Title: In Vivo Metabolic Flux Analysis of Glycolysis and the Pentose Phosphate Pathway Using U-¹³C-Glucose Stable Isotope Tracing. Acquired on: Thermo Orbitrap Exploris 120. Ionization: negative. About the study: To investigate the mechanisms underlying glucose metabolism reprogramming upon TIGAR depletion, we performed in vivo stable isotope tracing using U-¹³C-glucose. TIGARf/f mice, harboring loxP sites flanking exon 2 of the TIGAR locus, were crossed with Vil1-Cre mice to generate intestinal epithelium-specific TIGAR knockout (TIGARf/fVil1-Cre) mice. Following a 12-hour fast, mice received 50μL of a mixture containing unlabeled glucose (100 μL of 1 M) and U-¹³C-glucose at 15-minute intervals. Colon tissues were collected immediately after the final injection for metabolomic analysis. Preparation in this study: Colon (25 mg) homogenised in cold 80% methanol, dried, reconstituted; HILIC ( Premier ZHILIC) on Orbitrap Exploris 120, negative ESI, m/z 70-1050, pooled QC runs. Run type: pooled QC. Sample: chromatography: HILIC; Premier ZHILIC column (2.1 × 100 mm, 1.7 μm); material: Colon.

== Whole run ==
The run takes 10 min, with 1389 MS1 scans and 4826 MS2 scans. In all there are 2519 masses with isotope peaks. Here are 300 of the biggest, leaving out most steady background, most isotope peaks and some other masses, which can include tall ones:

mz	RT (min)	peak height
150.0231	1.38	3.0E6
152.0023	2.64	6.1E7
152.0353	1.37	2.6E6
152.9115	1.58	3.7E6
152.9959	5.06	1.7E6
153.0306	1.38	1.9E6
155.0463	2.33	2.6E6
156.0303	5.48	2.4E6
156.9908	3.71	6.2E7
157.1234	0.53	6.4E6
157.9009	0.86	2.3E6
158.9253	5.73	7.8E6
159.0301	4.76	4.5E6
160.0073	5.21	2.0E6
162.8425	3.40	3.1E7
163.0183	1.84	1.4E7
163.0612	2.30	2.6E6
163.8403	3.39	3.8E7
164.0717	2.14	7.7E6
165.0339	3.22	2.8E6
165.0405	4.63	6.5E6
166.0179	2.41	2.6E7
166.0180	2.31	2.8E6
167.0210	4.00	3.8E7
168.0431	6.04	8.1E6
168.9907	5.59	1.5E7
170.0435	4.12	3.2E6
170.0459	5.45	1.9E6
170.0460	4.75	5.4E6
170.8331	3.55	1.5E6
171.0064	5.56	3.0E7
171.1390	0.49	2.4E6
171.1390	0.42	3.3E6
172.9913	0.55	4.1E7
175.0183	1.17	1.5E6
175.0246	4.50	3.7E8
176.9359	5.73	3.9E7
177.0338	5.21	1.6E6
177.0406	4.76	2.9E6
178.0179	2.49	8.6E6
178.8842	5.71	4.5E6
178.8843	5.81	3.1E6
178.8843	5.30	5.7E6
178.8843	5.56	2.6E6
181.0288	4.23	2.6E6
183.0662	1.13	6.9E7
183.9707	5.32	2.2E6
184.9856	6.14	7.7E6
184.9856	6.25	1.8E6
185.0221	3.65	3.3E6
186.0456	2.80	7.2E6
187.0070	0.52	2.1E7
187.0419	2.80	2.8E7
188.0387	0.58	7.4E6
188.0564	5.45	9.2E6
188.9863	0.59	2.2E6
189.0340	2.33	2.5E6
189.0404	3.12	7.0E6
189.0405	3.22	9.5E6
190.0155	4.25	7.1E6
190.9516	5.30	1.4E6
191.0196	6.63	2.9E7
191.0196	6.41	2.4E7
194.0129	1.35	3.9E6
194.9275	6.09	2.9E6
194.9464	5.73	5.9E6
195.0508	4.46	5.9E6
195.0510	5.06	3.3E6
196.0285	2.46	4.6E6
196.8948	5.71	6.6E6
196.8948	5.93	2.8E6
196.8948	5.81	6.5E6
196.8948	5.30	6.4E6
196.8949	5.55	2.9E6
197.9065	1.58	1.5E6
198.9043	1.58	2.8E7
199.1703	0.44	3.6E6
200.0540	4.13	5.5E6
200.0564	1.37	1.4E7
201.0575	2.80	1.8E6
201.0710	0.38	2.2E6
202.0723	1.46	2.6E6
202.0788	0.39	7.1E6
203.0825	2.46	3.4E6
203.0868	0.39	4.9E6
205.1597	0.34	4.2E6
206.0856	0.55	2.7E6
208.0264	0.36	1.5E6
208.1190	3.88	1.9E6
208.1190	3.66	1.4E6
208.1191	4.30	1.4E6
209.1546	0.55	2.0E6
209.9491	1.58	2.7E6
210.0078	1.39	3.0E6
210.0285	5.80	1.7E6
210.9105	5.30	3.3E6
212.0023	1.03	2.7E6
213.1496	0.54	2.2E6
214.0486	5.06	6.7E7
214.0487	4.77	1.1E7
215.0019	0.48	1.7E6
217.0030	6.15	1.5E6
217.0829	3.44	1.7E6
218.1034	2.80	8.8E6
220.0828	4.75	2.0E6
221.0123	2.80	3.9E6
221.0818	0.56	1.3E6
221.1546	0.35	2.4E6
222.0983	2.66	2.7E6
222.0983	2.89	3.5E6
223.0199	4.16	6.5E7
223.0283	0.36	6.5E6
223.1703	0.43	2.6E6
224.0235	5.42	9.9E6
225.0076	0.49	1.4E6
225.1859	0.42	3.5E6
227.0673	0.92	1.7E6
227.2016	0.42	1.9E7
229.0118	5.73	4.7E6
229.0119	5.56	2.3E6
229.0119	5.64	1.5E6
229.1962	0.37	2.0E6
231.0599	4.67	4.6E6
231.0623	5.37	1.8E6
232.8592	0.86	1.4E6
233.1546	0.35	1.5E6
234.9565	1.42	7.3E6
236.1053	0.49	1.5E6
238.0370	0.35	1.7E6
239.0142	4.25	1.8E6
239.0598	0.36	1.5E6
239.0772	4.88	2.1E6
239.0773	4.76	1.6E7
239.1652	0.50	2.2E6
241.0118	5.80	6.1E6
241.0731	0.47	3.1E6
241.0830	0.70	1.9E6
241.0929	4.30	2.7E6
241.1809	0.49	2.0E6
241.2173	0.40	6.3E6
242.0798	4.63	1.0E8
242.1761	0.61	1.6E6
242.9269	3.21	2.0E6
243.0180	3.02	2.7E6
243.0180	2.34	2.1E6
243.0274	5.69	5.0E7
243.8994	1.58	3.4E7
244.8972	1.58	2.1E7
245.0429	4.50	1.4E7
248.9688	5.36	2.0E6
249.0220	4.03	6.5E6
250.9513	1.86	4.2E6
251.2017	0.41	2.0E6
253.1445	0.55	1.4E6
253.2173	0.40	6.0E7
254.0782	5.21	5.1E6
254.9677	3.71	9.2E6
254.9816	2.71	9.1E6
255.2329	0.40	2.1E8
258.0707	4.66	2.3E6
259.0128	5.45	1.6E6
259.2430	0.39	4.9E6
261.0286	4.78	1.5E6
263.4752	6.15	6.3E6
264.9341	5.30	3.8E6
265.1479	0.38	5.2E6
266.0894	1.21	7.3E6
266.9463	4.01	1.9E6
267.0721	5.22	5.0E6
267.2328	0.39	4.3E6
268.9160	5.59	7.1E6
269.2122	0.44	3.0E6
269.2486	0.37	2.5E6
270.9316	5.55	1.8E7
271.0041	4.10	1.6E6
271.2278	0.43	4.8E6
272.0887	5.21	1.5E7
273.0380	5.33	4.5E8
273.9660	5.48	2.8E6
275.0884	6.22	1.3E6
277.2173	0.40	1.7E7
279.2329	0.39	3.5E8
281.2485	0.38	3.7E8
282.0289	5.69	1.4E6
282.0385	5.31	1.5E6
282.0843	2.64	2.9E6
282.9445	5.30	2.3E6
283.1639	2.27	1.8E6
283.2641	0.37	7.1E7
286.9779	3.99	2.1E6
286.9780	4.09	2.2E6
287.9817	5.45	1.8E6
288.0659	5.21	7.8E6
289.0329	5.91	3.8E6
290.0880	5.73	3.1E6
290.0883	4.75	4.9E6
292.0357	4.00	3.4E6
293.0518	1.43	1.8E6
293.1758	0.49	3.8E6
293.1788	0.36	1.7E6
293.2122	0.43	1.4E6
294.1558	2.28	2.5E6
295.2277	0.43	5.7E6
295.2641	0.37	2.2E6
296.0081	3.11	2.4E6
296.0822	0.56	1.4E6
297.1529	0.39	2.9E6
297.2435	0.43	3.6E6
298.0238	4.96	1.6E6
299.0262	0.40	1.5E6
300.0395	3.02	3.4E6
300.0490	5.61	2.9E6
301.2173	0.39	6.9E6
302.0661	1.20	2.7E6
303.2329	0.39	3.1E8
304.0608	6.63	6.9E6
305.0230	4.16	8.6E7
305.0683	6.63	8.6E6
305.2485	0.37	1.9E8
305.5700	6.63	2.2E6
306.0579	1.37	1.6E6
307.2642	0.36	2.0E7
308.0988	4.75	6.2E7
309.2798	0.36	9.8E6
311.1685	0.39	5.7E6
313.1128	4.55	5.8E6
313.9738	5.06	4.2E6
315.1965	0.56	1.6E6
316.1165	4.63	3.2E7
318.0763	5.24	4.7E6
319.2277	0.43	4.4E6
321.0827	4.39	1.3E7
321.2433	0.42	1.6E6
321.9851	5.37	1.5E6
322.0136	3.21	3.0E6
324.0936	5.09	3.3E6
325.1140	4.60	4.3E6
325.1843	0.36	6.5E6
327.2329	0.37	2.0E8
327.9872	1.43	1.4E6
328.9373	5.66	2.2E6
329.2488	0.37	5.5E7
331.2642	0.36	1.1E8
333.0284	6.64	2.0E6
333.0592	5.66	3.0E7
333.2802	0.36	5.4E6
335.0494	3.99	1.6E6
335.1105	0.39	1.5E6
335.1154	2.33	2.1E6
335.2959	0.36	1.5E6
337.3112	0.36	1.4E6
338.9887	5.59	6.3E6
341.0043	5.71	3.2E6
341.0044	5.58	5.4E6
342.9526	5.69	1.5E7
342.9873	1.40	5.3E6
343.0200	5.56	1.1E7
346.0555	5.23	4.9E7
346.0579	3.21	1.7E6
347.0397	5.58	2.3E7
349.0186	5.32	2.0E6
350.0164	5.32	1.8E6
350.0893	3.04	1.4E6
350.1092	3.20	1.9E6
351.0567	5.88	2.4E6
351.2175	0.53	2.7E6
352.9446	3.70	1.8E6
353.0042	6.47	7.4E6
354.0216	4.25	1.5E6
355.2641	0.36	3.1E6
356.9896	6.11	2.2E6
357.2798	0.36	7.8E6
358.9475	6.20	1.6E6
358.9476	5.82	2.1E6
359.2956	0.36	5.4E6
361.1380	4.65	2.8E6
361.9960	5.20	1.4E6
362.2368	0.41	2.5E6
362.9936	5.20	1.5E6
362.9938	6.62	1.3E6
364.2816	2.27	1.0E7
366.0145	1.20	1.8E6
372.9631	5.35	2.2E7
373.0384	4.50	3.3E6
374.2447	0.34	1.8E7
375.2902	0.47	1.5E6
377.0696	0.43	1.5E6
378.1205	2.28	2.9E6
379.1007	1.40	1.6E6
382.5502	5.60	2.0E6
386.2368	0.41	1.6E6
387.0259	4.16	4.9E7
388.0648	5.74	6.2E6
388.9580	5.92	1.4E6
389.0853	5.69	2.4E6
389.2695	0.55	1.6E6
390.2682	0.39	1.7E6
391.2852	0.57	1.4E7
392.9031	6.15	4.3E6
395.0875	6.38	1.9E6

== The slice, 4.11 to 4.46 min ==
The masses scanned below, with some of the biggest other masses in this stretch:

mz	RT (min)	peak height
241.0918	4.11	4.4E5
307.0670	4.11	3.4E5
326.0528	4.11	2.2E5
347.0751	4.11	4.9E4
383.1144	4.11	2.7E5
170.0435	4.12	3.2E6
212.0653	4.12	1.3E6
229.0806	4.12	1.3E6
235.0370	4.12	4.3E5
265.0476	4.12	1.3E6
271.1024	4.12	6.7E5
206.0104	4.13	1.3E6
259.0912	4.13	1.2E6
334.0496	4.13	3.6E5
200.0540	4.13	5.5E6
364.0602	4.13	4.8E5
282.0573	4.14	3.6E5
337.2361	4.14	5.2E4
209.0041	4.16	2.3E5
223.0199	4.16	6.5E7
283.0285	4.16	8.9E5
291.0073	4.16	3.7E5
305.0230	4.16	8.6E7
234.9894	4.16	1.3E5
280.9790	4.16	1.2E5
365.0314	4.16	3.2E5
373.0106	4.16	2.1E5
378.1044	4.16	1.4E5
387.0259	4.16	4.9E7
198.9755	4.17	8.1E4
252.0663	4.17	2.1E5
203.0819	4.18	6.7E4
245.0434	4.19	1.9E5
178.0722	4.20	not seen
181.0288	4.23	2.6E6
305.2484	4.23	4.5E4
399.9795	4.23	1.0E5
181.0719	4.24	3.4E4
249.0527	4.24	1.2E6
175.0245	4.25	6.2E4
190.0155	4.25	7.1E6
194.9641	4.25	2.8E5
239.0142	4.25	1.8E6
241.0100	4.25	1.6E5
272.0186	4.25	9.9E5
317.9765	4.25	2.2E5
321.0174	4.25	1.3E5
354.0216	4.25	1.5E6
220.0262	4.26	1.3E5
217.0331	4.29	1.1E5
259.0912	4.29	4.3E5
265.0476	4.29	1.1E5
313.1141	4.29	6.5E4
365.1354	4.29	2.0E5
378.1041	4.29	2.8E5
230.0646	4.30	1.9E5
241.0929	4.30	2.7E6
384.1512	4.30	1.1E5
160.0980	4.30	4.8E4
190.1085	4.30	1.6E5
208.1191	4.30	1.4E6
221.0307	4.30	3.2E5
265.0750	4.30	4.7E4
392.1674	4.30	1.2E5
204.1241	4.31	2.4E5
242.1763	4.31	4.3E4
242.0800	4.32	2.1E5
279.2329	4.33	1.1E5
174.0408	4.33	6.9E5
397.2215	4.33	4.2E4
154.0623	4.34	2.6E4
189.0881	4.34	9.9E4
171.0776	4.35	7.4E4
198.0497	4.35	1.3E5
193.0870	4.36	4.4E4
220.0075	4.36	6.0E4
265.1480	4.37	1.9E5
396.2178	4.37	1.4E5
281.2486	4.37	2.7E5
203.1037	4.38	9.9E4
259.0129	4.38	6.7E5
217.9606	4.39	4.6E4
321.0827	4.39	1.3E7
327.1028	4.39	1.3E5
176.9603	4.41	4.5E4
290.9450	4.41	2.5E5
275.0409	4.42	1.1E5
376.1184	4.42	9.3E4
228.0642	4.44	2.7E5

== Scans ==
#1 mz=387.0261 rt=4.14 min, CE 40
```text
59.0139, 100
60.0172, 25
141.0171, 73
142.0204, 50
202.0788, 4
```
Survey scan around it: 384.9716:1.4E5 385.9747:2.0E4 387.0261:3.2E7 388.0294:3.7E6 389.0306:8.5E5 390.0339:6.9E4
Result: Reads as salt cluster ion (C10H15O10Na4-). Estimated probability 0.86.

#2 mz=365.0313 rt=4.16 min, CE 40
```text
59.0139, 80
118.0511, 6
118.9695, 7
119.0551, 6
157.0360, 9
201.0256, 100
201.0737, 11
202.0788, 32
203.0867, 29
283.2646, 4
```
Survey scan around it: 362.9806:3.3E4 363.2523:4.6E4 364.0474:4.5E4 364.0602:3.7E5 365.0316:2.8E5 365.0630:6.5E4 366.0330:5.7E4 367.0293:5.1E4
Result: Fragments with one fitting formula: 118.0511 C4H8NO3-, 59.0139 C2H3O2-. No formula scored well. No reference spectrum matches.

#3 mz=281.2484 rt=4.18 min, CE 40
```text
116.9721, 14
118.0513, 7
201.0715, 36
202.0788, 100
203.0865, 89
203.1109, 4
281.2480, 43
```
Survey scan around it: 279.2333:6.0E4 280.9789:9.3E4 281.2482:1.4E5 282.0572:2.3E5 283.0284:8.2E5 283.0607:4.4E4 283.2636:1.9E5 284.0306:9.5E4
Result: Composition C18H33O2-; not identified further. Some main peaks are unassigned, so the spectrum may be mixed.

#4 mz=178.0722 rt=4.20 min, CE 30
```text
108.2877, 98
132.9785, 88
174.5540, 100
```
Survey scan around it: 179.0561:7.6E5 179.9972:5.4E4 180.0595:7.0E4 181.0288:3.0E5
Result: Composition C6H12NO5-; not identified further. A better scan would help confirm this. Some main peaks are unassigned, so the spectrum may be mixed.

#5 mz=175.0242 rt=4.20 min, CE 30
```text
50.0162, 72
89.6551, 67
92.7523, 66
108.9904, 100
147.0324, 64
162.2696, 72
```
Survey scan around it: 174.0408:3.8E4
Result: Tentative composition C6H7O6-. A better scan would help confirm this. Some main peaks are unassigned, so the spectrum may be mixed.

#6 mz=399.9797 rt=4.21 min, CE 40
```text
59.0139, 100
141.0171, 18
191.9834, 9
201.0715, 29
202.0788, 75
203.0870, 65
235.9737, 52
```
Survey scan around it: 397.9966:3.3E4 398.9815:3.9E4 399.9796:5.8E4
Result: Reads as salt cluster ion (C8H14NO10PNa2K-). Estimated probability 0.84.

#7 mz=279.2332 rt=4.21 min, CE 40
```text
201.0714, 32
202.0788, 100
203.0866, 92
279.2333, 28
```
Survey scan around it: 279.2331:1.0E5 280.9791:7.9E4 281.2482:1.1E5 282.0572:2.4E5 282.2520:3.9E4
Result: Tentative composition C18H31O2-. Some main peaks are unassigned, so the spectrum may be mixed.

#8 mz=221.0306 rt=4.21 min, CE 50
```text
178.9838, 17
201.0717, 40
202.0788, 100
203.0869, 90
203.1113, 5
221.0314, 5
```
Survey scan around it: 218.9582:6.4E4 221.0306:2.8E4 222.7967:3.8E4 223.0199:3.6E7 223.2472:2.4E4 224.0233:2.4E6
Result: Tentative composition C7H9O8-. Another ion of the same compound would help confirm this. Some main peaks are unassigned, so the spectrum may be mixed.

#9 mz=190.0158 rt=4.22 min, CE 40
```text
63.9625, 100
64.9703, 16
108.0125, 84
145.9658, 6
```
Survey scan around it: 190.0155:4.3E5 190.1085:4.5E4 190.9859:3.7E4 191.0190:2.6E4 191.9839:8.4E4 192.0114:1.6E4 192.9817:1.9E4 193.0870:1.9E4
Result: Tentative composition C4H7F3NO2S-. Estimated probability 0.57.
Peak assignments: 64.9703: HO2S- (C4H6F3N lost); 108.0125: C2H6NO2S- (C2HF3 lost)
Chance of each structure for C4H8F3NO2S [M-H]-: 2,2,2-trifluoro-N,N-dimethylethanesulfonamide, CN(C)S(=O)(=O)CC(F)(F)F: 0.11; CN(C)S(=O)(=O)C(F)C(F)F (in silico): 0.07; something else: 0.82

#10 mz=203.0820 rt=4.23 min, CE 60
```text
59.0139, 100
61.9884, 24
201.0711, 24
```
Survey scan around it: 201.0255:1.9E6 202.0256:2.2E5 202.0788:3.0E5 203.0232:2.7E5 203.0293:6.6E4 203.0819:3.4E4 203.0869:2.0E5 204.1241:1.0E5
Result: Fragments with one fitting formula: 59.0139 C2H3O2-. Ranked ion formulas (unconfirmed): C11H11N2O2-, score 0.34. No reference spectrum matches. The spectrum may be mixed.

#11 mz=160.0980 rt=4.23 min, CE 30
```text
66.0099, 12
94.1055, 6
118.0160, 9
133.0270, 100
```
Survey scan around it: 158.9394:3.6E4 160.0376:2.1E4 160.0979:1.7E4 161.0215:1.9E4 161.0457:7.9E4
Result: Tentative composition C7H14NO3-. Some main peaks are unassigned, so the spectrum may be mixed. The spectrum may be mixed.

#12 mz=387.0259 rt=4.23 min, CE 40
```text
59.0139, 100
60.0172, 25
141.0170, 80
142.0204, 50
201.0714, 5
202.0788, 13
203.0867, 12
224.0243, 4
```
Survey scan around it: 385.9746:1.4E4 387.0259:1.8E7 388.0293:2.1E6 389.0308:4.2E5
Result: Reads as salt cluster ion (C10H15O10Na4-). Estimated probability 0.86.

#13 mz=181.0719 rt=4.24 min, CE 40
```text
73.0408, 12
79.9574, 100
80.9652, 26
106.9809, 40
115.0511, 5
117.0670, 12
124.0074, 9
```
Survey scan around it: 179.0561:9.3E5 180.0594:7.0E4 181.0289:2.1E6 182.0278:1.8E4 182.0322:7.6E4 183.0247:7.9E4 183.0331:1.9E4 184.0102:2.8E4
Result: Tentative composition C6H13O6-. The spectrum may be mixed.

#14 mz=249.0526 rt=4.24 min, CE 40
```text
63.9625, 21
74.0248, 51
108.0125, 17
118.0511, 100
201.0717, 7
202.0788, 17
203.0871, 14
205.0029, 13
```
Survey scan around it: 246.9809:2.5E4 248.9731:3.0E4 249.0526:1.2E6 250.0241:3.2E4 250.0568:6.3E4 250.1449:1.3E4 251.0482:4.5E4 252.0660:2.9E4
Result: Fragments with one fitting formula: 74.0248 C2H4NO2-. No formula scored well. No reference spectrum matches.

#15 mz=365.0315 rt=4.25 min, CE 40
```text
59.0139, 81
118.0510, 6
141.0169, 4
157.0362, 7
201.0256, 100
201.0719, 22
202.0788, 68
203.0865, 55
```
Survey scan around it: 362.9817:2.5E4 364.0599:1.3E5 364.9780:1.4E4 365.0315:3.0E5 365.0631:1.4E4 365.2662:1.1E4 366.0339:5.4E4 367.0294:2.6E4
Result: Fragments with one fitting formula: 118.0510 C4H8NO3-, 59.0139 C2H3O2-. No formula scored well. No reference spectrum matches.

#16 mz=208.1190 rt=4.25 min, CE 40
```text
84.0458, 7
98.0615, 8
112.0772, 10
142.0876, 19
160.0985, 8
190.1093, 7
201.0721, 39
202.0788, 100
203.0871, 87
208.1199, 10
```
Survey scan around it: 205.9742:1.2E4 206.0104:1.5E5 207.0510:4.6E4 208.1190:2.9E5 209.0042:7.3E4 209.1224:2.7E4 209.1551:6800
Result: Tentative composition C8H18NO5-. Some main peaks are unassigned, so the spectrum may be mixed.

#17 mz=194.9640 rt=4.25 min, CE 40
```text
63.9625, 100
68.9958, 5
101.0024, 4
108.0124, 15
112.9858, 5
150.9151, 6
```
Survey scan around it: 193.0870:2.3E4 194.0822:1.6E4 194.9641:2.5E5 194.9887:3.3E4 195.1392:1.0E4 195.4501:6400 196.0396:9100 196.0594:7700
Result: Reads as inorganic or metal-containing ion. Estimated probability 0.65.

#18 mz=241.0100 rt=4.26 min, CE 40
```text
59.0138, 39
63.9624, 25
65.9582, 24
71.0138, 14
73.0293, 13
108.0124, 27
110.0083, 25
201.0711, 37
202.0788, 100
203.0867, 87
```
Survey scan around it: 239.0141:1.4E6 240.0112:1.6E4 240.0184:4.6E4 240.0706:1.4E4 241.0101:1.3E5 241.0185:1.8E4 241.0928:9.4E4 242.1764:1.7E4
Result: Fragments with one fitting formula: 73.0293 C3H5O2-, 71.0138 C3H3O2-, 59.0138 C2H3O2-. No formula scored well. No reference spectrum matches. The spectrum may be mixed.

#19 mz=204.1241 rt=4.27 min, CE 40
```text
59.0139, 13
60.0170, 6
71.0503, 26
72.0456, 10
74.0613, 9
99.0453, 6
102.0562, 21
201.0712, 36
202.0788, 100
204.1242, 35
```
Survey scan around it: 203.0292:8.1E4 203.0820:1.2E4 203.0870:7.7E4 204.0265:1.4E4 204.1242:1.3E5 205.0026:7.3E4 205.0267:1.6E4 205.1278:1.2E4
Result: Composition C9H18NO4-; not identified further.

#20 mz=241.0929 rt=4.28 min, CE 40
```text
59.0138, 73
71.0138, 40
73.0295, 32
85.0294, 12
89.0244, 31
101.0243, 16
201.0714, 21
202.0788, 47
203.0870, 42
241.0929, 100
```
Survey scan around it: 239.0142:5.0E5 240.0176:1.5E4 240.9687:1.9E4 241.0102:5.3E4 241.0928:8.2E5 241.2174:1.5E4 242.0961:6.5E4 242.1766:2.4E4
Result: Tentative composition C8H17O8-. Estimated probability 0.66.
Peak assignments: 59.0138: C2H3O2- (C6H14O6 lost); 71.0138: C3H3O2-; 73.0295: C3H5O2- (C5H12O6 lost); 85.0294: C4H5O2-; 89.0244: C3H5O3- (C5H12O5 lost); 101.0243: C4H5O3-; 241.0929: C8H17O8- (precursor)
Chance of each structure: 5,5-dimethoxypentane-1,2,3,4-tetrol, COC(OC)C(O)C(O)C(O)CO as [M+HCOO]-: 0.13; OCC(O)C(O)C(O)C(O)C(O)C(O)CO as [M-H]-: 0.12; heptane-1,2,3,4,5,6-hexaol, CC(O)C(O)C(O)C(O)C(O)CO as [M+HCOO]-: 0.05; 5-methoxyhexane-1,2,3,4,6-pentol, COC(CO)C(O)C(O)C(O)CO as [M+HCOO]-: 0.04; something else: 0.66

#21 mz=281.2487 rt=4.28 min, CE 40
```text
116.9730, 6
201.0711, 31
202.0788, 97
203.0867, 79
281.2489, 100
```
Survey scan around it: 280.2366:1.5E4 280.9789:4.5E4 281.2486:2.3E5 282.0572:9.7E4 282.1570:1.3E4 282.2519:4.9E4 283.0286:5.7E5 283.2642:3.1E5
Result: Composition C18H33O2-; not identified further. Some main peaks are unassigned, so the spectrum may be mixed.

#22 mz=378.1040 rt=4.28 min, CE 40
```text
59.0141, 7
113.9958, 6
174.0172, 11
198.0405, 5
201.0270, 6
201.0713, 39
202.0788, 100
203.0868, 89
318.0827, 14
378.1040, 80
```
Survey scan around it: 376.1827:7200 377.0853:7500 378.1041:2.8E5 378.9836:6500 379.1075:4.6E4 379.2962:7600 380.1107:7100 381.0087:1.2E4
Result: Losses from the precursor: C2H4O2 to 318.0827. Fragments with one fitting formula: 59.0141 C2H3O2-. No formula scored well. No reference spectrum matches.

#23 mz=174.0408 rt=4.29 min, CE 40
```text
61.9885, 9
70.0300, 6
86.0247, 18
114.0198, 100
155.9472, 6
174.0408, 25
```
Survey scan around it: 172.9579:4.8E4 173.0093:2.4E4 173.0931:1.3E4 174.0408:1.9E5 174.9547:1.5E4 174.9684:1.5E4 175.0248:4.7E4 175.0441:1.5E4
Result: Composition C6H8NO5-; not identified further. Estimated probability 0.99.
Peak assignments: 70.0300: C3H4NO- (C3H4O4 lost); 86.0247: C3H4NO2- (C3H4O3 lost); 114.0198: C4H4NO3- (C2H4O2 lost); 174.0408: C6H8NO5- (precursor)

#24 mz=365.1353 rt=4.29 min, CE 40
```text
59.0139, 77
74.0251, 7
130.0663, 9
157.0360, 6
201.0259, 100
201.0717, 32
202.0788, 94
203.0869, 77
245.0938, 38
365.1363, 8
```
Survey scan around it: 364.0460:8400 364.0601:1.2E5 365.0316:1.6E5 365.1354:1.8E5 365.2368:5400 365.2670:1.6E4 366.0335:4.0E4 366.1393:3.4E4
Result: Tentative composition C17H21N2O7-. Estimated probability 0.51. The spectrum may be mixed.
Peak assignments: 59.0139: C2H3O2-; 74.0251: C2H4NO2-; 130.0663: C9H8N-; 245.0938: C13H13N2O3- (C4H8O4 lost); 365.1363: C17H21N2O7- (precursor)

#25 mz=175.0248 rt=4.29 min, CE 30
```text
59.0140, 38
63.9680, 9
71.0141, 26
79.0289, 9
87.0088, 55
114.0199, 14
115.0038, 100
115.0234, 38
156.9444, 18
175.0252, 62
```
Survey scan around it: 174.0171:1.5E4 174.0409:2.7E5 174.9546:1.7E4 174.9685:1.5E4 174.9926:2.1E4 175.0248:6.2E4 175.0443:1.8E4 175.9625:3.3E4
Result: Composition C6H7O6-; not identified further. Another ion of the same compound would help confirm this. Estimated probability 0.90.
Peak assignments: 59.0140: C2H3O2- (C4H4O4 lost); 71.0141: C3H3O2- (C3H4O4 lost); 87.0088: C3H3O3- (C3H4O3 lost); 115.0038: C4H3O4- (C2H4O2 lost); 175.0252: C6H7O6- (precursor)

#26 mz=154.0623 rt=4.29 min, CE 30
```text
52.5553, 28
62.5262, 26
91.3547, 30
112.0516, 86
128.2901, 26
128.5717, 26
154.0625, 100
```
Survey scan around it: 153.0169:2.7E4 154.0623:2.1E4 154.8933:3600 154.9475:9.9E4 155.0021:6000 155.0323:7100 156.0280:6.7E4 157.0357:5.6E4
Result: Composition C6H8N3O2-; not identified further. A better scan would help confirm this.

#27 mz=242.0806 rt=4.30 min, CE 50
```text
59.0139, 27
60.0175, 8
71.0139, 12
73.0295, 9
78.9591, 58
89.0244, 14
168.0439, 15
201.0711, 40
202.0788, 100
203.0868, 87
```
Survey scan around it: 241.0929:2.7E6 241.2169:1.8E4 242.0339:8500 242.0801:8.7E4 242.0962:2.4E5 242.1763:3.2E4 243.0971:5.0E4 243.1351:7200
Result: Composition C7H17NO6P-; not identified further. A better scan would help confirm this. Some main peaks are unassigned, so the spectrum may be mixed. The spectrum may be mixed.

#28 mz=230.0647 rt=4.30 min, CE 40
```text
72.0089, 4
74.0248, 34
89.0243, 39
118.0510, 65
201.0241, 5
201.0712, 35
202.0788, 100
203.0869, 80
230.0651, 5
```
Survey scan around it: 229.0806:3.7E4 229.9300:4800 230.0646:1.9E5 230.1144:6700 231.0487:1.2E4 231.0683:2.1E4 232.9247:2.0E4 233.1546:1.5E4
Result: Tentative composition C7H11F3NO4-. Another ion of the same compound would help confirm this. Some main peaks are unassigned, so the spectrum may be mixed.

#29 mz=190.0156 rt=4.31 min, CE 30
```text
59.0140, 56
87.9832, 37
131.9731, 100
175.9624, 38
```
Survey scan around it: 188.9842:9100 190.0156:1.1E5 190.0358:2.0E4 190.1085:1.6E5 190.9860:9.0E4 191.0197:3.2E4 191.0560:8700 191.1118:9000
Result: Reads as inorganic or metal-containing ion. Estimated probability 0.65. The spectrum may be mixed.

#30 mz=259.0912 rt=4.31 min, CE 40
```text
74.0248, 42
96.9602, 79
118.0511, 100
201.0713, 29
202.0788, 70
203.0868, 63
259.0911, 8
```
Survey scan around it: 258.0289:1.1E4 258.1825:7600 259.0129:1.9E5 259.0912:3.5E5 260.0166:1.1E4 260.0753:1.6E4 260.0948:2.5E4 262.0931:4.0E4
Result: Fragments with one fitting formula: 118.0511 C4H8NO3-, 74.0248 C2H4NO2-. No formula scored well. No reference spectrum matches.

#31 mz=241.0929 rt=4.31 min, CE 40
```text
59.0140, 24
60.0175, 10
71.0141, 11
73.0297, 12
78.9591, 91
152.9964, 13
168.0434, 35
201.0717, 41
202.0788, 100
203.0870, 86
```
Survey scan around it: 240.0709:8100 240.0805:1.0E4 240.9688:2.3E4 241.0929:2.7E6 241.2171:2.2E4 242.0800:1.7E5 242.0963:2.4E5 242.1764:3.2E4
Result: Tentative composition C8H17O8-. Some main peaks are unassigned, so the spectrum may be mixed.

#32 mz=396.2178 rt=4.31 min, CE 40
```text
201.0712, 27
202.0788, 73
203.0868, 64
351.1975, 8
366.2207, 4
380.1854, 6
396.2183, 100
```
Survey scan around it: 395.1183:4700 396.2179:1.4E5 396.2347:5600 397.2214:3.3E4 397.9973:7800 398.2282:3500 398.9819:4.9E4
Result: C24H30NO4- fits the precursor's mass; [M-H]- of C24H31NO4. Structure not assigned.
Peak assignments: 351.1975: C23H27O3- (CH3NO lost); 396.2183: C24H30NO4- (precursor)

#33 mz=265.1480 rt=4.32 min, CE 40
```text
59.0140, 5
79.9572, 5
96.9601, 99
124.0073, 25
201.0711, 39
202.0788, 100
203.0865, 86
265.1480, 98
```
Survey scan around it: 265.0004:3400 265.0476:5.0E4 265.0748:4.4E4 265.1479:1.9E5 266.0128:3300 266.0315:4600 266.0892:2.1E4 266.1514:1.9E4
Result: Composition C12H25O4S-; not identified further. Some main peaks are unassigned, so the spectrum may be mixed.

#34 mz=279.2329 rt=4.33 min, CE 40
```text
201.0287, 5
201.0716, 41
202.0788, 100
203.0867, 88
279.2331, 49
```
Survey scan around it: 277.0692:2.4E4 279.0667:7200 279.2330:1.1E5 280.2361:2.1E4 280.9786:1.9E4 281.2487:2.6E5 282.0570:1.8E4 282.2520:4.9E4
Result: Tentative composition C18H31O2-. Some main peaks are unassigned, so the spectrum may be mixed.

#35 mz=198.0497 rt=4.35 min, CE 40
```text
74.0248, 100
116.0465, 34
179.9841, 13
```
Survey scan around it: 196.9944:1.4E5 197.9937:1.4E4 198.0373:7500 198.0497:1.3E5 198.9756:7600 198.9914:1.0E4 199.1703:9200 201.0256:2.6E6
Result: Ion C5H9N3NaO4-, likely [M-H+HCOONa]- of C4H9N3O2; structure open. Another ion of the same compound would help confirm this. Estimated probability 0.80.
Peak assignments: 74.0248: C2H4NO2- (C3H5N2NaO2 lost); 116.0465: C3H6N3O2- (C2H3NaO2 lost)

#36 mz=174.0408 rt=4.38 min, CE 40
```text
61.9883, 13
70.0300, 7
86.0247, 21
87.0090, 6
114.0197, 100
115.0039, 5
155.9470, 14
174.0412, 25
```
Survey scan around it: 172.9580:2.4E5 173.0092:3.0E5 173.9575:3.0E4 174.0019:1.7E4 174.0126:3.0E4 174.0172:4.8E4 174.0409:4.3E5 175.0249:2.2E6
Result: Composition C6H8NO5-; not identified further. Estimated probability 0.99.
Peak assignments: 70.0300: C3H4NO- (C3H4O4 lost); 86.0247: C3H4NO2- (C3H4O3 lost); 87.0090: C3H3O3- (C3H5NO2 lost); 114.0197: C4H4NO3- (C2H4O2 lost); 115.0039: C4H3O4- (C2H5NO lost); 174.0412: C6H8NO5- (precursor)

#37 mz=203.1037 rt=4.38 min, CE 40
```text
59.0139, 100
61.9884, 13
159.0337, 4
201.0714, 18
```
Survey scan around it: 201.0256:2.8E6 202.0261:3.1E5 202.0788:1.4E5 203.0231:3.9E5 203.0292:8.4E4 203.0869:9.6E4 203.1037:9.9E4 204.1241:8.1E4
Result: Composition C8H15N2O4-; not identified further. Estimated probability 0.99.
Peak assignments: 59.0139: C2H3O2- (C6H12N2O2 lost)

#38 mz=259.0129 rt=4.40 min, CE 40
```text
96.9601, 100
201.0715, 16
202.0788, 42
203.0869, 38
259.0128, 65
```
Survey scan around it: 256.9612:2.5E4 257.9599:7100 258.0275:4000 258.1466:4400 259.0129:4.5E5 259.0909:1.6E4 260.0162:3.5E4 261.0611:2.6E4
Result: Ion C6H11O9S-, likely [M-H]- of C6H12O9S; structure open. Estimated probability 0.90.
Peak assignments: 96.9601: HO4S- (C6H10O5 lost); 259.0128: C6H11O9S- (precursor)
Chance of each structure for C6H12O9S [M-H]-: galactose 6-sulfate, O=S(=O)(O)OCC1OC(O)C(O)C(O)C1O: 0.19; 3-O-sulfo-galactopyranose, O=S(=O)(O)OC1C(O)C(O)OC(CO)C1O: 0.08; O=S(=O)(O)OC1OC(CO)C(O)C(O)C1O: 0.07; 4-(Hydrogen sulfate)-galactopyranose, O=S(=O)(O)OC1C(CO)OC(O)C(O)C1O: 0.07; glucose 6-sulfate, O=CC(O)C(O)C(O)C(O)COS(=O)(=O)O: 0.04; something else: 0.55

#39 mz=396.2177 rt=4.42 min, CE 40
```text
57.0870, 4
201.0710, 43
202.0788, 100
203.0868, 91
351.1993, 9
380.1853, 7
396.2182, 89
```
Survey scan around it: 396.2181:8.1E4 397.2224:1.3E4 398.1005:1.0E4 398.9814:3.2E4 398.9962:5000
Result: C24H30NO4- fits the precursor's mass; [M-H]- of C24H31NO4. Structure not assigned.

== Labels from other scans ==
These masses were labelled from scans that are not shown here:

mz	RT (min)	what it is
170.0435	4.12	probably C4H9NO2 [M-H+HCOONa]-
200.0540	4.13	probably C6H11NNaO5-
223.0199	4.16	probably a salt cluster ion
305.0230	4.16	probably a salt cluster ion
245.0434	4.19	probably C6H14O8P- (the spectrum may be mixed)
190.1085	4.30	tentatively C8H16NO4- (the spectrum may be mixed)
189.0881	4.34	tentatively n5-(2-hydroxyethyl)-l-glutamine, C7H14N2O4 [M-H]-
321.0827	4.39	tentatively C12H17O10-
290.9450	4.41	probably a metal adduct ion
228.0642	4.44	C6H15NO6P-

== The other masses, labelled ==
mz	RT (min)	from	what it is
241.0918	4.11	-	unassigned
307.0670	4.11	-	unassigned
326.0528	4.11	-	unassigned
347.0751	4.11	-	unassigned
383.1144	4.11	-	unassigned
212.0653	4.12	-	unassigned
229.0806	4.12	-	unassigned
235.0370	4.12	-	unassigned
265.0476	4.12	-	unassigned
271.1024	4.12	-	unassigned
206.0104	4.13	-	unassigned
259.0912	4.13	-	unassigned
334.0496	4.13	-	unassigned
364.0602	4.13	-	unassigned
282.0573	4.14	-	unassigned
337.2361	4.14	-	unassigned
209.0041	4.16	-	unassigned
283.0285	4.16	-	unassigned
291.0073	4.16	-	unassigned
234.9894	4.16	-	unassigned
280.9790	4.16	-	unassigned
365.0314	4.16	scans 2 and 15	unassigned
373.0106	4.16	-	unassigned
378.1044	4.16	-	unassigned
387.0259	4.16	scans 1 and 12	probably a salt cluster ion
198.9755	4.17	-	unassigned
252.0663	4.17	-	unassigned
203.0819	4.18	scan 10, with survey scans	probably an isotope peak of 202.0788
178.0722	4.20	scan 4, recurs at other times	probably C6H12NO5- (the spectrum may be mixed) (not in the survey scan, so doubtful) (perhaps background, or a peak's tail)
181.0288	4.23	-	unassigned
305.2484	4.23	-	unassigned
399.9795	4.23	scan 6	probably a salt cluster ion
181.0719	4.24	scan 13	tentatively C6H13O6- (the spectrum may be mixed)
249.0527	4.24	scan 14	unassigned
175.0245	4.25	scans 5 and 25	tentatively C6H7O6- (the spectrum may be mixed)
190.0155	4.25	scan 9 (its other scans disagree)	tentatively C4H7F3NO2S-
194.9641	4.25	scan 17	probably an inorganic or metal-containing ion
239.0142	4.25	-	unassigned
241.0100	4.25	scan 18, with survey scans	probably an isotope peak of 239.0142
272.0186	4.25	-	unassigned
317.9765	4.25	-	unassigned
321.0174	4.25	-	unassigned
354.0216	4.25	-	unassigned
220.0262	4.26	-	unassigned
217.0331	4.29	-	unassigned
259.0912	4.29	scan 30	unassigned
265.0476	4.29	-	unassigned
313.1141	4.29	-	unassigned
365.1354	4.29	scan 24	tentatively C17H21N2O7- (the spectrum may be mixed)
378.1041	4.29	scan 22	unassigned
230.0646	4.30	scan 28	tentatively C7H11F3NO4- (the spectrum may be mixed)
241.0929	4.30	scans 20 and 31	tentatively C8H17O8-
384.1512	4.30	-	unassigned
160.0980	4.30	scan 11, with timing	C7H14NO3-, probably an in-source fragment of the molecule that gives 208.1191 (tentatively C8H18NO5-)
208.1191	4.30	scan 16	tentatively C8H18NO5- (the spectrum may be mixed)
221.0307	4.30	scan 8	tentatively C7H9O8- (the spectrum may be mixed)
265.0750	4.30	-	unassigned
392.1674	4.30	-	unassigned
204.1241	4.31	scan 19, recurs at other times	probably C9H18NO4- (perhaps background, or a peak's tail)
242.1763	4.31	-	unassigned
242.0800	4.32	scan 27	probably C7H17NO6P- (the spectrum may be mixed)
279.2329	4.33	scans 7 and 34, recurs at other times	tentatively C18H31O2- (the spectrum may be mixed) (perhaps background, or a peak's tail)
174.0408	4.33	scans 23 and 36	C6H8NO5-
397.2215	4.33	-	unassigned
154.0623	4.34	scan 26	probably C6H8N3O2-
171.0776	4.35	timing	probably [M-H-H2O]- of the molecule that gives 189.0881 (tentatively n5-(2-hydroxyethyl)-l-glutamine)
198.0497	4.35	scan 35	probably C4H9N3O2 [M-H+HCOONa]-
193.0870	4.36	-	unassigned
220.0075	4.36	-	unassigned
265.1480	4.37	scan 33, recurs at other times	probably C12H25O4S- (the spectrum may be mixed) (perhaps background, or a peak's tail)
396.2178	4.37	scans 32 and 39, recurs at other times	probably C24H31NO4 [M-H]- (perhaps background, or a peak's tail)
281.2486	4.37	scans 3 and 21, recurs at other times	probably C18H33O2- (the spectrum may be mixed) (perhaps background, or a peak's tail)
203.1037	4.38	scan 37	C8H15N2O4-
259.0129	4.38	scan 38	probably C6H12O9S [M-H]-
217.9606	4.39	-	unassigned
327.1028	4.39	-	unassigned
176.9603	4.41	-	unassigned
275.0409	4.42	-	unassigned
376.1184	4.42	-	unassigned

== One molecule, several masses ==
- At 4.34 min, 2 masses probably come from one molecule, tentatively n5-(2-hydroxyethyl)-l-glutamine (C7H14N2O4): 189.0881 [M-H]- and 171.0776 [M-H-H2O]-.